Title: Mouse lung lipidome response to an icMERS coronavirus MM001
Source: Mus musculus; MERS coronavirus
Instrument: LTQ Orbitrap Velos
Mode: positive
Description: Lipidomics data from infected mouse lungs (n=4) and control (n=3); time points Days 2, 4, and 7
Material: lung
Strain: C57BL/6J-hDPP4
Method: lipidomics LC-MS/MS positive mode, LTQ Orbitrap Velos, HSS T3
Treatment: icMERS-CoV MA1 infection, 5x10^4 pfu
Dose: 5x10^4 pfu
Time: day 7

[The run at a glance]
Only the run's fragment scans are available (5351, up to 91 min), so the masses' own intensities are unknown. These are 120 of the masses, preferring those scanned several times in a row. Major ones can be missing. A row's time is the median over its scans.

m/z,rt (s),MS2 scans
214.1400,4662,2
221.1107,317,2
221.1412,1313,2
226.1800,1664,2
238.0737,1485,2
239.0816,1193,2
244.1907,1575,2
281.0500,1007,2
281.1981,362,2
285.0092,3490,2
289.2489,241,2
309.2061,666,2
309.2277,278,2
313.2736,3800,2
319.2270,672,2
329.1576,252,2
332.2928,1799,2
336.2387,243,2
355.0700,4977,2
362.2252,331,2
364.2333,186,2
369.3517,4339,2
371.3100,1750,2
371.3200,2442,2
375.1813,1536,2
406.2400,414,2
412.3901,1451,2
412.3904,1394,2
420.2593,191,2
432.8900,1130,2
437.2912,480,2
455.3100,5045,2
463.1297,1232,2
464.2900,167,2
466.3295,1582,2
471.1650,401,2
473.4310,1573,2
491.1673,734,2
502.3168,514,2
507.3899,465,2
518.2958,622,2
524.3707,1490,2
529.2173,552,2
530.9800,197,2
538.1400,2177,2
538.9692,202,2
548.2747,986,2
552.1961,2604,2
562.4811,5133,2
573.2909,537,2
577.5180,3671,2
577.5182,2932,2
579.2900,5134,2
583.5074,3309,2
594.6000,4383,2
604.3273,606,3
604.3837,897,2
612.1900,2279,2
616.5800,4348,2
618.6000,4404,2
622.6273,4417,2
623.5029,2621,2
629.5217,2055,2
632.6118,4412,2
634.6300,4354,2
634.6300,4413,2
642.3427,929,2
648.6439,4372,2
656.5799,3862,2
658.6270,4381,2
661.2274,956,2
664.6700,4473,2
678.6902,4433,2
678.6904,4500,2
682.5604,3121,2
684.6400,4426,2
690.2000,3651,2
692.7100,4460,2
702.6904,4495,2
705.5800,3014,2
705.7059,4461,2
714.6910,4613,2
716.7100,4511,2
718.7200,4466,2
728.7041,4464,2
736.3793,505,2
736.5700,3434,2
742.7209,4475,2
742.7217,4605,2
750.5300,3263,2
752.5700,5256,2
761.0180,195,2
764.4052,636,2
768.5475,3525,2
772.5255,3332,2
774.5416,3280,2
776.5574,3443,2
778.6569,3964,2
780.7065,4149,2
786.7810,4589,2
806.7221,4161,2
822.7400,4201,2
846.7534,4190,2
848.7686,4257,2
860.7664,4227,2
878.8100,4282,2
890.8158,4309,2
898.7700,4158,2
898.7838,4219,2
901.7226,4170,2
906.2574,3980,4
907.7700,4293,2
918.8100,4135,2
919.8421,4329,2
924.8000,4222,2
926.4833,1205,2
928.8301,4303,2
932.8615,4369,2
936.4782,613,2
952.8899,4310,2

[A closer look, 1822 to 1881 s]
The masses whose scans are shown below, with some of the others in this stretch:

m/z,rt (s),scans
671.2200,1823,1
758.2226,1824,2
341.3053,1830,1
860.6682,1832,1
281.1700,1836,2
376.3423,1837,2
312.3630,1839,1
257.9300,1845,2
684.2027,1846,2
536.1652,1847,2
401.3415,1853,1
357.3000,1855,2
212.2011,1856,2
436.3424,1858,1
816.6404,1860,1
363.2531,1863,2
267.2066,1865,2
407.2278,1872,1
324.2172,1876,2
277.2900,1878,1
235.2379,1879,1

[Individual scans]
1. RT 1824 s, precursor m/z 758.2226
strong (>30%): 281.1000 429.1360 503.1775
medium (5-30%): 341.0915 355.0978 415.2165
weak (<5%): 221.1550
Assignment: Likely siloxane background ion. This scan alone may not settle the call.

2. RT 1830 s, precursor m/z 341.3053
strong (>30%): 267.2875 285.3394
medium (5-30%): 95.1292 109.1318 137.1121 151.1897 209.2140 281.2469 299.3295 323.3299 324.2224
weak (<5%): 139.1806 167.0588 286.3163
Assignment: Ion formula probably C21H41O3+. This scan alone may not settle the call.

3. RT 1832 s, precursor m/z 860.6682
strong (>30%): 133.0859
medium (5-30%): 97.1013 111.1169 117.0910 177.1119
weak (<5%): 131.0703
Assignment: Tentatively CCCCCCCCCCCCCCCCCCOCCOCCOCCOCCOCCOCCOCCOCCOCCOCCOCCOCCOCCO or a related isomer (C44H90O14, [M+NH4]+). Likely class: Organooxygen compounds.
Peak formulas, by exact mass: 97.1013: C7H13+; 111.1169: C8H15+; 117.0910: C6H13O2+; 131.0703: C6H11O3+; 133.0859: C6H13O3+; 177.1119: C8H17O4+

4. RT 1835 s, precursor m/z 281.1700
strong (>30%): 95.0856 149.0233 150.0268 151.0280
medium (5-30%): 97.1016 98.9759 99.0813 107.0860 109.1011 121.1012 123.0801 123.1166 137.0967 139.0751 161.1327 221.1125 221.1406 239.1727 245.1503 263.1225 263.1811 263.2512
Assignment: Low-mass fragments fit 161.1327 C12H17+, 137.0967 C9H13O+, 121.1012 C9H13+, 109.1011 C8H13+, 107.0860 C8H11+, 99.0813 C6H11O+, 97.1016 C7H13+, 95.0856 C7H11+. No confident formula. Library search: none.

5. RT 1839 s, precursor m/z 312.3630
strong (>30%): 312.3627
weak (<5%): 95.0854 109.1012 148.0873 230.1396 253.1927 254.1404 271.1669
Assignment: Low-mass fragments fit 109.1012 C8H13+, 95.0854 C7H11+. No confident formula. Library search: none.

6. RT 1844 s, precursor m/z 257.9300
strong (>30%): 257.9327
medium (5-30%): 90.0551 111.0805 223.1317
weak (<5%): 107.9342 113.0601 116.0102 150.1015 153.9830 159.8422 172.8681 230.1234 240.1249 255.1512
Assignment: No confident formula. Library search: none.

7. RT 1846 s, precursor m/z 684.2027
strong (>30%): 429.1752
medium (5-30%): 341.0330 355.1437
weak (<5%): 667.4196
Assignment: Likely siloxane background ion. This scan alone may not settle the call.

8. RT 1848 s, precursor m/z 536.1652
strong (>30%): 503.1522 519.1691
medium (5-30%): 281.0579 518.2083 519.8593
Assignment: Likely siloxane background ion. This scan alone may not settle the call.

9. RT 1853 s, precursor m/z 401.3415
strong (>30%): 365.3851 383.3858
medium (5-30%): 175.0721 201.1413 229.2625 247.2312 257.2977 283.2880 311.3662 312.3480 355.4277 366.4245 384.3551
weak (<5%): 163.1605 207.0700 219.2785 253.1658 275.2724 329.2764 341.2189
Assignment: Ion formula probably C27H45O2+. This scan alone may not settle the call. Much of the strong signal is not assigned to this ion.

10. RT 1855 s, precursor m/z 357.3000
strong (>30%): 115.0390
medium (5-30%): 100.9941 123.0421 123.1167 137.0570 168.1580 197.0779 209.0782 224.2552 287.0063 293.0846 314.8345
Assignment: C21H41O4+; most likely C21H40O4 as [M+H]+. No structure assigned.
Peak formulas, by exact mass: 115.0390: C5H7O3+; 123.1167: C9H15+

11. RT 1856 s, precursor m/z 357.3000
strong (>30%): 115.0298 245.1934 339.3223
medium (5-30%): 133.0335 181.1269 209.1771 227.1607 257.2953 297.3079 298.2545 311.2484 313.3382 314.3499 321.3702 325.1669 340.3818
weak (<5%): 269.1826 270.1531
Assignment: The ion is C21H41O4+. This scan alone may not settle the call. Much of the strong signal is not assigned to this ion.

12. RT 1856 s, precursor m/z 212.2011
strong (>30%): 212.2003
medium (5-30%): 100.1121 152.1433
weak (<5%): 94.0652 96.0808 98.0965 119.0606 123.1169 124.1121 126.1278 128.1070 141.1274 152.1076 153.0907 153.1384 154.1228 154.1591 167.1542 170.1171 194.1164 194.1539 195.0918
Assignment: C13H26NO+; most likely C13H25NO as [M+H]+. No structure assigned.
Peak formulas, by exact mass: 94.0652: C6H8N+; 96.0808: C6H10N+; 98.0965: C6H12N+; 100.1121: C6H14N+; 123.1169: C9H15+; 124.1121: C8H14N+; 126.1278: C8H16N+; 128.1070: C7H14NO+; 141.1274: C9H17O+; 152.1433: C10H18N+; 154.1228: C9H16NO+; 154.1591: C10H20N+; 212.2003: C13H26NO+ precursor

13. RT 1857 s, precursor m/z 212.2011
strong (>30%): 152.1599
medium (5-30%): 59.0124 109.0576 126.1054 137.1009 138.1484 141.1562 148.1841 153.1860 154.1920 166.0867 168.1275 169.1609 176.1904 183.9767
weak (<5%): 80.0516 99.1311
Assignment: The ion is C13H26NO+. This scan alone may not settle the call. Much of the strong signal is not assigned to this ion.

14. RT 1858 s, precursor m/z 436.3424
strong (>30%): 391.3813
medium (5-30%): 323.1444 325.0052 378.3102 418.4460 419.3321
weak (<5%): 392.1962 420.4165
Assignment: Ion formula probably C26H46NO4+. Much of the strong signal is not assigned to this ion.

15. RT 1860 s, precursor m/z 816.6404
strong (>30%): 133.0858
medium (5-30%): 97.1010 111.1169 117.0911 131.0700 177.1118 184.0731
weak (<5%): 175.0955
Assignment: C42H90NO13+; most likely C42H86O13 as [M+NH4]+. No structure assigned.
Candidates for C42H86O13 [M+NH4]+, with the chance of each: CCCCCCCCCCCCCCCCCCOCCOCCOCCOCCOCCOCCOCCOCCOCCOCCOCCOCCO, p=49%; not listed, p=51%
Peak formulas, by exact mass: 97.1010: C7H13+; 111.1169: C8H15+; 117.0911: C6H13O2+; 131.0700: C6H11O3+; 133.0858: C6H13O3+; 175.0955: C8H15O4+; 177.1118: C8H17O4+

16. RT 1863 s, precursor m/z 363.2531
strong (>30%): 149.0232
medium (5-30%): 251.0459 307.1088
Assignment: Formula candidates: C22H35O4+ 0.34. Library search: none.

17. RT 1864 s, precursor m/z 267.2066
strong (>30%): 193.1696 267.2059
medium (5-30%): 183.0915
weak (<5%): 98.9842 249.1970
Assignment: C15H27N2O2+; most likely C15H26N2O2 as [M+H]+. No structure assigned.
Peak formulas, by exact mass: 193.1696: C12H21N2+; 249.1970: C15H25N2O+; 267.2059: C15H27N2O2+ precursor

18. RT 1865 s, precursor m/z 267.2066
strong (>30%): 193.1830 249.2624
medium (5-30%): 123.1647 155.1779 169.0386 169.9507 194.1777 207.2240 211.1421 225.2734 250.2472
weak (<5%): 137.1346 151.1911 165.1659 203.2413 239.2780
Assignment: Ion formula probably C15H27N2O2+.

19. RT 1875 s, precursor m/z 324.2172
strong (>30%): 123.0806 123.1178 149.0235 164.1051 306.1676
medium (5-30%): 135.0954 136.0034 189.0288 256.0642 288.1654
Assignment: Ion formula probably C18H30NO4+. This scan alone may not settle the call.

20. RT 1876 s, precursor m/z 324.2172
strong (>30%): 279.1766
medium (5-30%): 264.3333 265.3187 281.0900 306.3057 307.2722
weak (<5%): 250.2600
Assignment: Ion formula probably C18H30NO4+. Much of the strong signal is not assigned to this ion.

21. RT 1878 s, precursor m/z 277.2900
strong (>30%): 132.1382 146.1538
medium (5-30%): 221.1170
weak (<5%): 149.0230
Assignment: No confident formula. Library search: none.

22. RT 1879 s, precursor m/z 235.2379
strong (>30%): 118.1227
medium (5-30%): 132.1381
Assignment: The ion is C12H31N2O2+.
Peak formulas, by exact mass: 118.1227: C6H16NO+; 132.1381: C7H18NO+

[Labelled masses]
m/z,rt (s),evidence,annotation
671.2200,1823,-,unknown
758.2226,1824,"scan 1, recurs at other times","probably a siloxane background ion (perhaps background, or a peak's tail)"
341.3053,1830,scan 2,tentatively C21H41O3+
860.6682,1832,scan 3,"tentatively CCCCCCCCCCCCCCCCCCOCCOCCOCCOCCOCCOCCOCCOCCOCCOCCOCCOCCOCCO or an isomer, C44H90O14 [M+NH4]+, usually a lab contaminant"
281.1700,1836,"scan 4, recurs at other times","unknown (perhaps background, or a peak's tail)"
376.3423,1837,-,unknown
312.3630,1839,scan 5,unknown
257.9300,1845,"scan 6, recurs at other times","unknown (perhaps background, or a peak's tail)"
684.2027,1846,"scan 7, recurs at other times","probably a siloxane background ion (perhaps background, or a peak's tail)"
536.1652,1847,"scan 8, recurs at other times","probably a siloxane background ion (perhaps background, or a peak's tail)"
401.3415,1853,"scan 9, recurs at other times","tentatively C27H45O2+ (the spectrum may be mixed) (perhaps background, or a peak's tail)"
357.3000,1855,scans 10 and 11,probably C21H40O4 [M+H]+
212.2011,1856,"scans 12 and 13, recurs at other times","probably C13H25NO [M+H]+ (perhaps background, or a peak's tail)"
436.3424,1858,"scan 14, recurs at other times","tentatively C26H46NO4+ (the spectrum may be mixed) (perhaps background, or a peak's tail)"
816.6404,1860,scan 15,"probably C42H86O13 [M+NH4]+, in a PEG-type series, so probably a contaminant"
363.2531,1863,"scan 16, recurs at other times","unknown (perhaps background, or a peak's tail)"
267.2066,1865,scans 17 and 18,probably C15H26N2O2 [M+H]+
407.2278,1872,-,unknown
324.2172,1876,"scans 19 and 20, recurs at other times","tentatively C18H30NO4+ (perhaps background, or a peak's tail)"
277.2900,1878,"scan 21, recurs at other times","unknown (perhaps background, or a peak's tail)"
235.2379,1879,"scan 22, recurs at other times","C12H31N2O2+ (perhaps background, or a peak's tail)"